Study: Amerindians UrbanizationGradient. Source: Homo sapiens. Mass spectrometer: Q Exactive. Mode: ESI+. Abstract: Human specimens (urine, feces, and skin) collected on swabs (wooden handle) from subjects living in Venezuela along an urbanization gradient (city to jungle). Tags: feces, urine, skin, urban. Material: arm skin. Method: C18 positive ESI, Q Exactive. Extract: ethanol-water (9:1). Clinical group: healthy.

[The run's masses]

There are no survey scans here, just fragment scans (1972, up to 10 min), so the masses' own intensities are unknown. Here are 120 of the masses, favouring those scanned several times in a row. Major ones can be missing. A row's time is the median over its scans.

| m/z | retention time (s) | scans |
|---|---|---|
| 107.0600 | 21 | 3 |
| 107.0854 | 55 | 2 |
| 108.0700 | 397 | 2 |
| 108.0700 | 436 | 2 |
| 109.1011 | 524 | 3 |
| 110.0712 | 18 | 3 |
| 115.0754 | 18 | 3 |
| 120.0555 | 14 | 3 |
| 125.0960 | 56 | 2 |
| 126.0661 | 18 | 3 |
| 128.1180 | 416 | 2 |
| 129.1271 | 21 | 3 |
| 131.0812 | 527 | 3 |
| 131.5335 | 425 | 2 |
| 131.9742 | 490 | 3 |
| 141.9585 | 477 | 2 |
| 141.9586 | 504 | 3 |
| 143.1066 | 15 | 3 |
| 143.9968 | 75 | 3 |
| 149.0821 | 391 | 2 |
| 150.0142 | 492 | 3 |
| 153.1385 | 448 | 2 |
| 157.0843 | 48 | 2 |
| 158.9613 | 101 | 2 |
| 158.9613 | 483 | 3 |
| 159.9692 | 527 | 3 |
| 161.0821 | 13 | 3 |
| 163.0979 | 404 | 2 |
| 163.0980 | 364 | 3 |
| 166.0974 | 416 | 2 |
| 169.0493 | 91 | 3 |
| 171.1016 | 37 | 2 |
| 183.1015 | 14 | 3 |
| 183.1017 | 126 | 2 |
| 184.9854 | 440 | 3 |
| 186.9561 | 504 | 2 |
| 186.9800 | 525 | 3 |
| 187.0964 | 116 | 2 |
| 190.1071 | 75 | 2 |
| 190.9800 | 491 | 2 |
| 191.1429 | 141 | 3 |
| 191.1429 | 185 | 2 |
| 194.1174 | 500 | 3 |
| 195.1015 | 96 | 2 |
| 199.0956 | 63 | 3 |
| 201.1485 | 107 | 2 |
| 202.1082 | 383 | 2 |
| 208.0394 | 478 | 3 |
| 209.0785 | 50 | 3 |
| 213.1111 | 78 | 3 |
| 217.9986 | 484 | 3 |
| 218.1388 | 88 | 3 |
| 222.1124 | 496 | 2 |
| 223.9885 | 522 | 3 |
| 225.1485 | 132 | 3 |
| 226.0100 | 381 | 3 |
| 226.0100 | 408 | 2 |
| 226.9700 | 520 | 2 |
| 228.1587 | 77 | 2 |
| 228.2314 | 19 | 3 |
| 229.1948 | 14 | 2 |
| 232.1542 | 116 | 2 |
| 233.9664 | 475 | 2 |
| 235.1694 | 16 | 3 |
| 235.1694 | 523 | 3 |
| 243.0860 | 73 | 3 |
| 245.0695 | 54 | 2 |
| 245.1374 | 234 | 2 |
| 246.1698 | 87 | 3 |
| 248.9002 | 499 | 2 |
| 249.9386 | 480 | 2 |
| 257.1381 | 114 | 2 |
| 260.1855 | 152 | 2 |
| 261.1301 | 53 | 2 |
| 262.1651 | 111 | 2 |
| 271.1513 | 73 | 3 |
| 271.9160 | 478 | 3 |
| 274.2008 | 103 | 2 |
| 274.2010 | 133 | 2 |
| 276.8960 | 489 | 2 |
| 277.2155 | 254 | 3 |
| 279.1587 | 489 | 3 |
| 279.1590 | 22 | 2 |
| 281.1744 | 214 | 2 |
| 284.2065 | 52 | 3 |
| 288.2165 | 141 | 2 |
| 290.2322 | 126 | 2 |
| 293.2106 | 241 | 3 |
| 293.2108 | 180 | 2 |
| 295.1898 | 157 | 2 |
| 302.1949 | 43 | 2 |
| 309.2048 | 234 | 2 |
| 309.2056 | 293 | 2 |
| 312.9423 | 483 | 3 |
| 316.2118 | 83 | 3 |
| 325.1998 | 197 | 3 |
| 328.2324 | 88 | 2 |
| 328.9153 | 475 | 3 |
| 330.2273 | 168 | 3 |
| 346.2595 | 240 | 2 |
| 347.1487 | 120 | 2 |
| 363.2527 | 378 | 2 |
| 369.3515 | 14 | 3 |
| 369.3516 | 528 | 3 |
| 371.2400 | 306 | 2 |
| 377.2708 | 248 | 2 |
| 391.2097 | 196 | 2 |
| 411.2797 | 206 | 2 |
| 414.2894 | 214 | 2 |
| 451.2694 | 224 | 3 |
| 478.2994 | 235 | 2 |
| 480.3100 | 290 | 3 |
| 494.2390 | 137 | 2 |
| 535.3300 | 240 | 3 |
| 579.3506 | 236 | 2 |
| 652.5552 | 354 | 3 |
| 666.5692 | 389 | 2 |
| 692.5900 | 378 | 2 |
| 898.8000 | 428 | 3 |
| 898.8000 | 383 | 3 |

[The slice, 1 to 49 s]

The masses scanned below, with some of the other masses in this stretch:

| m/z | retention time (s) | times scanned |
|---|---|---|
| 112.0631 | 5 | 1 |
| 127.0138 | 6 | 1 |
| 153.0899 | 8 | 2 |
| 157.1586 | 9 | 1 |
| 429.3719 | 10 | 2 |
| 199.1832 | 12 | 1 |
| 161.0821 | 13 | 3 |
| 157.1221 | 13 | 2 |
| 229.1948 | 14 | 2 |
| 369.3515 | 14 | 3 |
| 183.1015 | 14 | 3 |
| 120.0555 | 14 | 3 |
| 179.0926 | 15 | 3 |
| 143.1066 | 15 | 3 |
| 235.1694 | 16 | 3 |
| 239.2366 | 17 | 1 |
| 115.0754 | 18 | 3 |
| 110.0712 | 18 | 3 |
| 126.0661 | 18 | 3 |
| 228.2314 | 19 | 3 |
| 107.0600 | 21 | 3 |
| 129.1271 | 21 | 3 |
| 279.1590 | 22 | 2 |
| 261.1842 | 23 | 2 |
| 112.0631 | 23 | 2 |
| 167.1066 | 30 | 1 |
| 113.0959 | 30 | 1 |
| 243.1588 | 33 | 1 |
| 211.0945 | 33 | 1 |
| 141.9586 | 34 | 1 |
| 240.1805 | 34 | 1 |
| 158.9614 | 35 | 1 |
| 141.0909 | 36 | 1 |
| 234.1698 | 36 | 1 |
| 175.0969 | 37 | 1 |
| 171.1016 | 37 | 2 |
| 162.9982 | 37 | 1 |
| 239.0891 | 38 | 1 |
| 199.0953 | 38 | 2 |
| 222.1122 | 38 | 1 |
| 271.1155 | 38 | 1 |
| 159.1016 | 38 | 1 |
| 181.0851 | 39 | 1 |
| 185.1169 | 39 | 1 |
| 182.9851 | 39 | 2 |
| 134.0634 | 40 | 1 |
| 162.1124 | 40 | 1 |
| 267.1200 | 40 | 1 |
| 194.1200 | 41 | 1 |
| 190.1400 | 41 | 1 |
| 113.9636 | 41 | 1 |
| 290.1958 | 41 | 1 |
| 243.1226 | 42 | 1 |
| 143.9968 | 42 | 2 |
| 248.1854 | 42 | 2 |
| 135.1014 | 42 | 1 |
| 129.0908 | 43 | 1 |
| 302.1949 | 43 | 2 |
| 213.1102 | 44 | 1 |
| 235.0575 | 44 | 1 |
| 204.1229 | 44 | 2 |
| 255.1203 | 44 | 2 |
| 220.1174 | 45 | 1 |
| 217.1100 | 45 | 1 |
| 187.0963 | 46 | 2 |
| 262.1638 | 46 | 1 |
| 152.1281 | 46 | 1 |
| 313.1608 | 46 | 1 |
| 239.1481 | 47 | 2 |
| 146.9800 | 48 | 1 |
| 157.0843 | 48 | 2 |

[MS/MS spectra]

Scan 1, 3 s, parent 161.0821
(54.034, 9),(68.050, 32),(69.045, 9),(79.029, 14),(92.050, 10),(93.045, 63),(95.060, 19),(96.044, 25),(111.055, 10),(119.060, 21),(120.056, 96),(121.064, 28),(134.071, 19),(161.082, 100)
The ion is C8H9N4+.
Annotated peaks:
54.034 = C3H4N+
68.050 = C4H6N+ loss of C4H3N3
69.045 = C3H5N2+ loss of C5H4N2
79.029 = C4H3N2+ loss of C4H6N2
92.050 = C6H6N+ loss of C2H3N3
93.045 = C5H5N2+ loss of C3H4N2
95.060 = C5H7N2+ loss of C3H2N2
119.060 = C7H7N2+ loss of CH2N2
120.056 = C6H6N3+ loss of C2H3N
121.064 = C6H7N3+•
134.071 = C7H8N3+ loss of HCN
161.082 = C8H9N4+ precursor

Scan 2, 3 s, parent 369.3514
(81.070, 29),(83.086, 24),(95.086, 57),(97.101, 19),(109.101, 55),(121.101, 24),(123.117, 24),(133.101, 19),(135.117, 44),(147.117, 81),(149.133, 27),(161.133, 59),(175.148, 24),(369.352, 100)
The ion is C27H45+.
Annotated peaks:
81.070 = C6H9+
83.086 = C6H11+
95.086 = C7H11+
97.101 = C7H13+
109.101 = C8H13+
123.117 = C9H15+
135.117 = C10H15+
147.117 = C11H15+
149.133 = C11H17+
161.133 = C12H17+
175.148 = C13H19+
369.352 = C27H45+ precursor

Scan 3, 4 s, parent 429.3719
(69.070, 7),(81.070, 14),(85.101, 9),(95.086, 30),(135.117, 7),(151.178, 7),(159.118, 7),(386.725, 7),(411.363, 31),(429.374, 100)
Best ion formula, uncertain: C29H49O2+. Likely class: Steroids and steroid derivatives.
Annotated peaks:
69.070 = C5H9+
81.070 = C6H9+
85.101 = C6H13+
95.086 = C7H11+
135.117 = C10H15+
411.363 = C29H47O+ loss of H2O
429.374 = C29H49O2+ precursor

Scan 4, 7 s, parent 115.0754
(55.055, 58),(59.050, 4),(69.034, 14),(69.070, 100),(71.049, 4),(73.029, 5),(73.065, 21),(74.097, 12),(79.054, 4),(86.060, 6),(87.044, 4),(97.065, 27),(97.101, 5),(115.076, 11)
Likely formula C6H10O2 ([M+H]+, ion C6H11O2+).
Annotated peaks:
55.055 = C4H7+ loss of C2H4O2
69.034 = C4H5O+ loss of C2H6O
69.070 = C5H9+ loss of CH2O2
73.029 = C3H5O2+ loss of C3H6
73.065 = C4H9O+ loss of C2H2O
79.054 = C6H7+ loss of 2 H2O
87.044 = C4H7O2+ loss of C2H4
97.065 = C6H9O+ loss of H2O
115.076 = C6H11O2+ precursor

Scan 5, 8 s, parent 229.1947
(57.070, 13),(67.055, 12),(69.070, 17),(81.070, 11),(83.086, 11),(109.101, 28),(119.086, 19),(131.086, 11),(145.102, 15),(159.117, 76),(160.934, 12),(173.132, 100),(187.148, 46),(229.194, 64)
The ion is C17H25+.
Annotated peaks:
57.070 = C4H9+
67.055 = C5H7+
69.070 = C5H9+
81.070 = C6H9+
83.086 = C6H11+
109.101 = C8H13+
119.086 = C9H11+
131.086 = C10H11+ loss of C7H14
145.102 = C11H13+ loss of C6H12
159.117 = C12H15+ loss of C5H10
173.132 = C13H17+ loss of C4H8
187.148 = C14H19+ loss of C3H6
229.194 = C17H25+ precursor

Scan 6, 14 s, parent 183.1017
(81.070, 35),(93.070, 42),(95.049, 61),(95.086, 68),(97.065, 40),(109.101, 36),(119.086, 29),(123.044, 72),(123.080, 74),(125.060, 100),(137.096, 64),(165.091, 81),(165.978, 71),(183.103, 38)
Likely formula C10H14O3 ([M+H]+, ion C10H15O3+).
Annotated peaks:
81.070 = C6H9+
93.070 = C7H9+ loss of C3H6O3
95.049 = C6H7O+ loss of C4H8O2
95.086 = C7H11+ loss of C3H4O3
97.065 = C6H9O+ loss of C4H6O2
109.101 = C8H13+ loss of C2H2O3
119.086 = C9H11+ loss of CH2O2 + H2O
123.044 = C7H7O2+ loss of C3H8O
125.060 = C7H9O2+ loss of C3H6O
137.096 = C9H13O+ loss of CH2O2
165.091 = C10H13O2+ loss of H2O
183.103 = C10H15O3+ precursor

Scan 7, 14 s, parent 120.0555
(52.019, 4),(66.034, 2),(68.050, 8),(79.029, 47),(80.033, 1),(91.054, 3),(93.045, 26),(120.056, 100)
The ion is C6H6N3+.
Annotated peaks:
52.019 = C3H2N+ loss of C3H4N2
79.029 = C4H3N2+ loss of C2H3N
93.045 = C5H5N2+ loss of HCN
120.056 = C6H6N3+ precursor

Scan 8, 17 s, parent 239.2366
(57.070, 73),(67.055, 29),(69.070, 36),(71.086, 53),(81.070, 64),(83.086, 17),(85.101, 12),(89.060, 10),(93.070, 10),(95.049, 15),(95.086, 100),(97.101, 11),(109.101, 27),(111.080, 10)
The ion is C16H31O+. Likely class: Fatty Acyls.
Annotated peaks:
57.070 = C4H9+
67.055 = C5H7+
69.070 = C5H9+
71.086 = C5H11+
81.070 = C6H9+
83.086 = C6H11+
85.101 = C6H13+
93.070 = C7H9+
95.086 = C7H11+
97.101 = C7H13+
109.101 = C8H13+
111.080 = C7H11O+

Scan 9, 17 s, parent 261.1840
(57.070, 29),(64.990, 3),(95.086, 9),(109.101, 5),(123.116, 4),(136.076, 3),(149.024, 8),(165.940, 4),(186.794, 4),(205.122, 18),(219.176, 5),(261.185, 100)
The ion is C17H25O2+.
Chance of each structure for C17H24O2 [M+H]+:
8% 1-(3,5-ditert-butyl-4-hydroxyphenyl)prop-2-en-1-one, C=CC(=O)c1cc(C(C)(C)C)c(O)c(C(C)(C)C)c1
3% 6,8-ditert-butyl-3,4-dihydrochromen-2-one, CC(C)(C)c1cc2c(c(C(C)(C)C)c1)OC(=O)CC2
3% CC(=O)c1cc(C(C)(C)C)c(C=O)c(C(C)(C)C)c1 (in silico)
86% something else
Annotated peaks:
57.070 = C4H9+
95.086 = C7H11+
109.101 = C8H13+
123.116 = C9H15+
205.122 = C13H17O2+ loss of C4H8
219.176 = C15H23O+ loss of C2H2O
261.185 = C17H25O2+ precursor

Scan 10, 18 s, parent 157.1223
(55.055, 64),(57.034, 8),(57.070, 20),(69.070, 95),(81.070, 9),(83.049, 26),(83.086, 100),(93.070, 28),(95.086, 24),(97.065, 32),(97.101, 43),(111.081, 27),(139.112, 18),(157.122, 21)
Likely formula C9H16O2 ([M+H]+, ion C9H17O2+).
Chance of each structure for C9H16O2 [M+H]+:
7% Hept-trans-2-en-1-yl acetate, CCCCC=CCOC(C)=O
6% hex-2-en-1-yl propanoate, CCCC=CCOC(=O)CC
4% Delta-nonalactone, CCCCC1CCCC(=O)O1
3% Allyl hexanoate, C=CCOC(=O)CCCCC
80% something else
Annotated peaks:
55.055 = C4H7+
57.034 = C3H5O+
57.070 = C4H9+
69.070 = C5H9+ loss of C4H8O2
81.070 = C6H9+ loss of C3H8O2
83.049 = C5H7O+ loss of C4H10O
83.086 = C6H11+ loss of C3H6O2
93.070 = C7H9+
95.086 = C7H11+ loss of C2H6O2
97.065 = C6H9O+ loss of C3H8O
97.101 = C7H13+ loss of C2H4O2
111.081 = C7H11O+ loss of C2H6O
139.112 = C9H15O+ loss of H2O
157.122 = C9H17O2+ precursor

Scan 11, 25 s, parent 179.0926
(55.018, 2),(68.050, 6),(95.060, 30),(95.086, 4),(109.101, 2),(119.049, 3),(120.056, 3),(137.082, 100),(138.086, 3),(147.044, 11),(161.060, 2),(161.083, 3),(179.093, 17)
The ion is C8H11N4O+.
Annotated peaks:
68.050 = C4H6N+
95.060 = C5H7N2+ loss of C3H4N2O
137.082 = C6H9N4+ loss of C2H2O
147.044 = C7H5N3O+•
179.093 = C8H11N4O+ precursor

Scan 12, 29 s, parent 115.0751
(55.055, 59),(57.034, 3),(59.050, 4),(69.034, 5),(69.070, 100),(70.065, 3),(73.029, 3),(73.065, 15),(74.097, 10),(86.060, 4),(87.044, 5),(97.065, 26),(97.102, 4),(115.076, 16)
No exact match. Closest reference: Mevalolactone, CC1(O)CCOC(=O)C1 ([M+H]+ 131.0703), shifted by -15.9949 (-O). Ion C6H11O2+, neutral C6H10O2. Likely change: one oxygen fewer (a deoxy form). The formula is firmer than the structure.
Annotated peaks:
55.055 = C4H7+ loss of C2H4O2
59.050 = C3H7O+ loss of C3H4O
69.034 = C4H5O+ loss of C2H6O
69.070 = C5H9+ loss of CH2O2
73.065 = C4H9O+ loss of C2H2O
87.044 = C4H7O2+ loss of C2H4
97.065 = C6H9O+ loss of H2O
115.076 = C6H11O2+ precursor

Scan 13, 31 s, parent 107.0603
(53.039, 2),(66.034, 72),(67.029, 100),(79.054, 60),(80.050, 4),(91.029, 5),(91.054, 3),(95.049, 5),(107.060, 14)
The ion is C6H7N2+.
Annotated peaks:
66.034 = C4H4N+ loss of C2H3N
67.029 = C3H3N2+ loss of C3H4
80.050 = C5H6N+ loss of HCN
91.029 = C5H3N2+ loss of CH4
107.060 = C6H7N2+ precursor

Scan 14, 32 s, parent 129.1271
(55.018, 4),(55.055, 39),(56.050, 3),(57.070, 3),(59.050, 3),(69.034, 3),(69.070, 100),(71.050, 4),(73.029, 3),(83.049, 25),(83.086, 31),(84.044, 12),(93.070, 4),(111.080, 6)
Likely formula C8H16O ([M+H]+, ion C8H17O+).
Chance of each structure for C8H16O [M+H]+:
10% 1-Octen-3-ol, C=CC(O)CCCCC
3% 3,4-dimethylhexanal, CCC(C)C(C)CC=O
87% something else
Annotated peaks:
55.055 = C4H7+ loss of C4H10O
69.070 = C5H9+ loss of C3H8O
83.086 = C6H11+ loss of C2H6O

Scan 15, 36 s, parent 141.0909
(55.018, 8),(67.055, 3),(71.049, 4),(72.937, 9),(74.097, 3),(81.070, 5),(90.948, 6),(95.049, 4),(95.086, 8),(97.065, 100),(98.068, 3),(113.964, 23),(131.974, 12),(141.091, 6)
The ion is C8H13O2+.
Chance of each structure for C8H12O2 [M+H]+:
23% ethenyl hex-2-enoate, C=COC(=O)C=CCCC
7% 6-ethenoxyhex-1-en-3-one, C=COCCCC(=O)C=C
5% CCCC=CC(=O)CC=O (in silico)
4% 5-oxooct-6-enal, CC=CC(=O)CCCC=O
4% ethenyl 4-methylpent-2-enoate, C=COC(=O)C=CC(C)C
57% something else
Annotated peaks:
55.018 = C3H3O+ loss of C5H10O
81.070 = C6H9+ loss of C2H4O2
95.086 = C7H11+ loss of CH2O2
97.065 = C6H9O+ loss of C2H4O
141.091 = C8H13O2+ precursor

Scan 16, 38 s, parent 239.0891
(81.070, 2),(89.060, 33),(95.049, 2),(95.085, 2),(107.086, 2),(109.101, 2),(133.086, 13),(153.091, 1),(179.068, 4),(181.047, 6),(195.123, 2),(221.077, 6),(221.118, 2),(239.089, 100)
Likely formula C10H16O5 ([M+Na]+, ion C10H16NaO5+).
Annotated peaks:
81.070 = C6H9+
89.060 = C4H9O2+
95.049 = C6H7O+
95.085 = C7H11+
107.086 = C8H11+
109.101 = C8H13+
179.068 = C8H12NaO3+ loss of C2H4O2
181.047 = C7H10NaO4+ loss of C3H6O
221.077 = C10H14NaO4+ loss of H2O
239.089 = C10H16NaO5+ precursor

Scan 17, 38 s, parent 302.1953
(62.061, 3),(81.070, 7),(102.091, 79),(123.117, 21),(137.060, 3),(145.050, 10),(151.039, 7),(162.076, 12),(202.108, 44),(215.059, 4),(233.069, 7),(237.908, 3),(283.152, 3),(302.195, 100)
Likely formula C15H27NO5 ([M+H]+, ion C15H28NO5+).
Annotated peaks:
81.070 = C6H9+
102.091 = C5H12NO+
123.117 = C9H15+
145.050 = C6H9O4+
151.039 = C8H7O3+
162.076 = C6H12NO4+
202.108 = C9H16NO4+
302.195 = C15H28NO5+ precursor

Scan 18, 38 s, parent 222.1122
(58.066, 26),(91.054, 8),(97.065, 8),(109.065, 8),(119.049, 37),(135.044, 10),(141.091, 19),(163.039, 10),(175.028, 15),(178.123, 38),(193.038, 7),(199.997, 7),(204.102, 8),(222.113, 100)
The ion is C12H16NO3+.
Annotated peaks:
58.066 = C3H8N+
91.054 = C7H7+
97.065 = C6H9O+
109.065 = C7H9O+
119.049 = C8H7O+
135.044 = C8H7O2+ loss of C4H9NO
141.091 = C8H13O2+ loss of C4H3NO
163.039 = C9H7O3+ loss of C3H9N
178.123 = C11H16NO+ loss of CO2
204.102 = C12H14NO2+ loss of H2O
222.113 = C12H16NO3+ precursor

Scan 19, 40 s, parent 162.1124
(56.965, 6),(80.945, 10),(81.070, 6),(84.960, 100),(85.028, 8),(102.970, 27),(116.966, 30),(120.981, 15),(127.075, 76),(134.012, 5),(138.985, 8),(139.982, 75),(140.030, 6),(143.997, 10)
Likely formula C7H12O3 ([M+NH4]+, ion C7H16NO3+). Some main peaks are unassigned, so the spectrum may be mixed.

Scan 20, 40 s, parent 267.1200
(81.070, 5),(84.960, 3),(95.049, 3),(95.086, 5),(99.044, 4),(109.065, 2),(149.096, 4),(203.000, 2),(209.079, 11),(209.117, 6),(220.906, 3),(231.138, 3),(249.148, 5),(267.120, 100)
Best ion formula, uncertain: C12H20NaO5+.
Annotated peaks:
81.070 = C6H9+
95.049 = C6H7O+
95.086 = C7H11+
99.044 = C5H7O2+
109.065 = C7H9O+
149.096 = C10H13O+
209.079 = C9H14NaO4+ loss of C3H6O
209.117 = C12H17O3+
267.120 = C12H20NaO5+ precursor

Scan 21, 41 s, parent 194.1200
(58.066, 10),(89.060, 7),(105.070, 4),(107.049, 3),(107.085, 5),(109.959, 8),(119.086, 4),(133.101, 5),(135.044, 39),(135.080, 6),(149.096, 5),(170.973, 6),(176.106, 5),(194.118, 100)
By mass alone: 89.060 C4H9O2+, 58.066 C3H8N+. Possible markers: 89.060 (polyethylene glycol unit).

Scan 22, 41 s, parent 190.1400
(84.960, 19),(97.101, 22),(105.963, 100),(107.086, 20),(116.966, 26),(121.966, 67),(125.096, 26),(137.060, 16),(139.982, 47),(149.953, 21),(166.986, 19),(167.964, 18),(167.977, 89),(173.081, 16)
No confident match or formula.

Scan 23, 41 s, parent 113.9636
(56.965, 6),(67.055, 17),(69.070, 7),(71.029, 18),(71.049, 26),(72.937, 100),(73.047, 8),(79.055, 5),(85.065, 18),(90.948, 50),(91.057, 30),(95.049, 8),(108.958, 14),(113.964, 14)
Not annotated.

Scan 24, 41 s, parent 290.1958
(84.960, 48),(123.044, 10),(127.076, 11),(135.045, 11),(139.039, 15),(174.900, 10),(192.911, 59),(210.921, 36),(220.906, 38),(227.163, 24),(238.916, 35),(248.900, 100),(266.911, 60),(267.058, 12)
Best ion formula, uncertain: C14H28NO5+. This scan alone may not settle the call. Some main peaks are unassigned, so the spectrum may be mixed.

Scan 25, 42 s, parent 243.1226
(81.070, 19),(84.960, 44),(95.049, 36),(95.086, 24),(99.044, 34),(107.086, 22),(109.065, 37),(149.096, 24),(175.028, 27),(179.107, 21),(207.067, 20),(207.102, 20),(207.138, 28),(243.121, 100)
Best ion formula, uncertain: C12H19O5+. This scan alone may not settle the call.
Annotated peaks:
81.070 = C6H9+
95.049 = C6H7O+
95.086 = C7H11+
99.044 = C5H7O2+
107.086 = C8H11+
109.065 = C7H9O+
149.096 = C10H13O+ loss of C2H6O4
179.107 = C11H15O2+ loss of CH2O2 + H2O
207.102 = C12H15O3+ loss of 2 H2O
243.121 = C12H19O5+ precursor

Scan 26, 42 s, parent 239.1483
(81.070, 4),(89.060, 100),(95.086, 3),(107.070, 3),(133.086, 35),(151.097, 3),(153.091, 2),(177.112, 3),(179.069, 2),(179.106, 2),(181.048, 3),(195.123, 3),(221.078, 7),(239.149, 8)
Likely pentaethylene glycol, OCCOCCOCCOCCOCCO (C10H22O6, [M+H]+). Likely class: Organooxygen compounds.
Chance of each structure for C10H22O6 [M+H]+:
88% pentaethylene glycol, OCCOCCOCCOCCOCCO
12% something else
Annotated peaks:
81.070 = C6H9+
89.060 = C4H9O2+ (piece *CCOCCO)
239.149 = C10H23O6+ precursor

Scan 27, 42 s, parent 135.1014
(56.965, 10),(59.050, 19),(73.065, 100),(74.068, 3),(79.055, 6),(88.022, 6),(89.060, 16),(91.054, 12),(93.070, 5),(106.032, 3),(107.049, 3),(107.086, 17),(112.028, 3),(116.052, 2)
Likely formula C6H14O3 ([M+H]+, ion C6H15O3+). This scan alone may not settle the call.
Chance of each structure for C6H14O3 [M+H]+:
47% 2-(2-Ethoxyethoxy)ethanol, CCOCCOCCO
3% 2-(1-ethoxyethoxy)ethanol, CCOC(C)OCCO
50% something else
Annotated peaks:
59.050 = C3H7O+ loss of C3H8O2
73.065 = C4H9O+ loss of C2H6O2
89.060 = C4H9O2+ loss of C2H6O

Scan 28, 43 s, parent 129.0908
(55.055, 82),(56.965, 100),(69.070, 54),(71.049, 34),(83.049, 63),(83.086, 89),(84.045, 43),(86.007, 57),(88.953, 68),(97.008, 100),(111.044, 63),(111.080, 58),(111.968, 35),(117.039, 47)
Precursor loses H2O to 111.080, CH2O2 to 83.086, C2H6O to 83.049, C2H4O2 to 69.070. By mass alone: 84.045 C4H6NO+, 83.086 C6H11+, 71.049 C4H7O+, 69.070 C5H9+, 55.055 C4H7+. Possible markers: 84.045 (glutamate or glutamine fragment).

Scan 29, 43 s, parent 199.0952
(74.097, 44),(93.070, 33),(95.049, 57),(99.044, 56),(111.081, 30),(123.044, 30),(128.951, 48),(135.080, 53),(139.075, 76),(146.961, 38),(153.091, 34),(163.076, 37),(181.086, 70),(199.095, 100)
Precursor loses H2O to 181.086, CH2O2 to 153.091, C2H4O2 to 139.075, CH2O2 + H2O to 135.080. By mass alone: 93.070 C7H9+.

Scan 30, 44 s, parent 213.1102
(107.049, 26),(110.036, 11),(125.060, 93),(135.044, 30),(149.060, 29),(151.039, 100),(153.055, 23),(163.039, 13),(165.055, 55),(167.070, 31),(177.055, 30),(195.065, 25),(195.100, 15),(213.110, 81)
Best ion formula, uncertain: C9H18NaO4+. The call may need more than this one scan. Some main peaks are unassigned, so the spectrum may be mixed.

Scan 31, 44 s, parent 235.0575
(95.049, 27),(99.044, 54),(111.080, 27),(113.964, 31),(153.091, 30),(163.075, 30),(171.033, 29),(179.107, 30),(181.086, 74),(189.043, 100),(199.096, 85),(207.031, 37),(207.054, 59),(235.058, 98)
Best ion formula, uncertain: C10H12NaO5+. This scan alone may not settle the call. Some main peaks are unassigned, so the spectrum may be mixed.

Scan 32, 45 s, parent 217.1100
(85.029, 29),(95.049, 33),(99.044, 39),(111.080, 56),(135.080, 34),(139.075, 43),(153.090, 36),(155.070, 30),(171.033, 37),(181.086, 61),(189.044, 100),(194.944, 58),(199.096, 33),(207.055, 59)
Unknown.

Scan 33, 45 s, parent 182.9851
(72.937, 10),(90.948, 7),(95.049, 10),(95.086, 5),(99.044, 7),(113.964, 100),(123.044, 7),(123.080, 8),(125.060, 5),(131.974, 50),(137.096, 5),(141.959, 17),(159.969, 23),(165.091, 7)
Probably not a sample metabolite as such: iron adduct ion, FeC5H7N2O2+. This scan alone may not settle the call.

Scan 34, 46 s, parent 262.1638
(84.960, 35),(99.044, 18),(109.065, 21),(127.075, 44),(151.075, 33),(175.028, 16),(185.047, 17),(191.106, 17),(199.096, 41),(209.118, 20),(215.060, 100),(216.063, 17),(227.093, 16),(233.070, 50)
Likely formula C12H20O5 ([M+NH4]+, ion C12H24NO5+).

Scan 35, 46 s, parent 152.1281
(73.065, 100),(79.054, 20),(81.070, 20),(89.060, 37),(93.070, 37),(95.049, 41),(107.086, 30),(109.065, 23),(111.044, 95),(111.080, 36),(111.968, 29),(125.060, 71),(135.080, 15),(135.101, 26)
Appears at about the same time as scan 27, and together they fit one molecule, C6H14O3, as [M+H]+ there and [M+NH4]+ here. Tentatively 2-(2-Ethoxyethoxy)ethanol, CCOCCOCCO (C6H14O3, [M+NH4]+). Some main peaks are unassigned, so the spectrum may be mixed.

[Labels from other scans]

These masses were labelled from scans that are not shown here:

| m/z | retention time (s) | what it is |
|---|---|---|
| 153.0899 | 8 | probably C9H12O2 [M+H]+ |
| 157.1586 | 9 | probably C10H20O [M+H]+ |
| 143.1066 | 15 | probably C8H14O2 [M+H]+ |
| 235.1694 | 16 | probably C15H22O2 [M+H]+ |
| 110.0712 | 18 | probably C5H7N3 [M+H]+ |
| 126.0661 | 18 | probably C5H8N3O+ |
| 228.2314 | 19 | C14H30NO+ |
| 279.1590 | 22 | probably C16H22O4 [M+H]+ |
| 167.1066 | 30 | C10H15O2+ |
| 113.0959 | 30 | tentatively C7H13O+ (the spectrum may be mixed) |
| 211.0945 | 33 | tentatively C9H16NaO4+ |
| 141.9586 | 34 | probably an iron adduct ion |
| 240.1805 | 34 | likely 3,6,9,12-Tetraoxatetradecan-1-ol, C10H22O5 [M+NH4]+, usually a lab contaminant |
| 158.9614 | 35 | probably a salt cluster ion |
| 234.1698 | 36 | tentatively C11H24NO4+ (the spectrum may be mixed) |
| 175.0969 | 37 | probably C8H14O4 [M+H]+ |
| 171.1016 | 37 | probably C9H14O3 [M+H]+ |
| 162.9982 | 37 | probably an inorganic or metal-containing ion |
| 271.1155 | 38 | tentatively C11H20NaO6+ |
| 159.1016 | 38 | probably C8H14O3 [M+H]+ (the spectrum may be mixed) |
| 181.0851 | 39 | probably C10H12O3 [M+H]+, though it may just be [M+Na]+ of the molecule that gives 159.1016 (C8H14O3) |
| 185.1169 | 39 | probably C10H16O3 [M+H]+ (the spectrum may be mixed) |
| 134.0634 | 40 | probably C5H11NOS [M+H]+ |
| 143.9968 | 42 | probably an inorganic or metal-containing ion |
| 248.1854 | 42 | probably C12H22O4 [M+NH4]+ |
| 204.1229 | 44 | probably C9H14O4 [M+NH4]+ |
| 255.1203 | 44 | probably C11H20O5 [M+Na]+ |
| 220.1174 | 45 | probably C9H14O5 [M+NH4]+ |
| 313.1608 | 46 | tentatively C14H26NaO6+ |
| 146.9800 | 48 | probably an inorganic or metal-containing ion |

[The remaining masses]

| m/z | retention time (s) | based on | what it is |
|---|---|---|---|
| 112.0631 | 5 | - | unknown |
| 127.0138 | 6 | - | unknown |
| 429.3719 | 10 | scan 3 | tentatively C29H49O2+ |
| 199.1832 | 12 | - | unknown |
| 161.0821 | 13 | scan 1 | C8H9N4+ |
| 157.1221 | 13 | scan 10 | probably C9H16O2 [M+H]+ |
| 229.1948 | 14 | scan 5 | C17H25+ |
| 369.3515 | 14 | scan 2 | C27H45+ |
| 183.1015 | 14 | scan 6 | probably C10H14O3 [M+H]+ |
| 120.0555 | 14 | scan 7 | C6H6N3+ |
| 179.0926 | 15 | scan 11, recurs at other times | C8H11N4O+ (perhaps background, or a peak's tail) |
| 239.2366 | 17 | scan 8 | C16H31O+ |
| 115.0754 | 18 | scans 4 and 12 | probably C6H10O2 [M+H]+ |
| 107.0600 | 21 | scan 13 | C6H7N2+ |
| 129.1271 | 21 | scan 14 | probably C8H16O [M+H]+ |
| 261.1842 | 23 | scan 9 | C17H25O2+ |
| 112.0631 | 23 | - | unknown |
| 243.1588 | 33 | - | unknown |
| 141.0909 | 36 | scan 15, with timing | probably [M+H-H2O]+ of the molecule that gives 159.1016 (C8H14O3) |
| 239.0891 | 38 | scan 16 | probably C10H16O5 [M+Na]+ |
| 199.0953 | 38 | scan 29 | unknown |
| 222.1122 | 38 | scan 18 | C12H16NO3+ |
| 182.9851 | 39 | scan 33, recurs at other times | probably an iron adduct ion (perhaps background, or a peak's tail) |
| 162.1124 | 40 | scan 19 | probably C7H12O3 [M+NH4]+ (the spectrum may be mixed) |
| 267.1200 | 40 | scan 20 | tentatively C12H20NaO5+ |
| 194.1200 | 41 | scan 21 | unknown |
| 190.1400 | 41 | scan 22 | unknown |
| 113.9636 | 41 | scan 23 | unknown |
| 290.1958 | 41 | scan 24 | tentatively C14H28NO5+ (the spectrum may be mixed) |
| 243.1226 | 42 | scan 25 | tentatively C12H19O5+ |
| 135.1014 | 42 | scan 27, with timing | probably [M+H]+ of the molecule that gives 152.1281 (tentatively 2-(2-Ethoxyethoxy)ethanol), usually a lab contaminant |
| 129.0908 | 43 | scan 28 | unknown |
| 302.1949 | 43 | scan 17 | probably C15H27NO5 [M+H]+ |
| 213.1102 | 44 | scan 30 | tentatively C9H18NaO4+ (the spectrum may be mixed) |
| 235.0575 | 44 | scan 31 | tentatively C10H12NaO5+ (the spectrum may be mixed) |
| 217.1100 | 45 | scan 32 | unknown |
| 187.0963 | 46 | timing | probably [M+H]+ of the molecule that gives 204.1229 (C9H14O4) |
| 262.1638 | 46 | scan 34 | probably C12H20O5 [M+NH4]+ |
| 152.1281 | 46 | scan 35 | tentatively 2-(2-Ethoxyethoxy)ethanol, C6H14O3 [M+NH4]+ (the spectrum may be mixed), usually a lab contaminant |
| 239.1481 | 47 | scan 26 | likely pentaethylene glycol, C10H22O6 [M+H]+, usually a lab contaminant |
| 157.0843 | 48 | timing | probably [M+Na]+ of the molecule that gives 152.1281 (tentatively 2-(2-Ethoxyethoxy)ethanol), usually a lab contaminant |

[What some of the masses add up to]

- At 38 s, 2 masses probably come from one molecule, C8H14O3: 159.1016 [M+H]+ and 141.0909 [M+H-H2O]+.
- At 44 s, 2 masses probably come from one molecule, C9H14O4: 204.1229 [M+NH4]+ and 187.0963 [M+H]+.
- At 46 s, 3 masses probably come from one molecule, tentatively 2-(2-Ethoxyethoxy)ethanol (C6H14O3), usually a lab contaminant: 152.1281 [M+NH4]+, 135.1014 [M+H]+ and 157.0843 [M+Na]+.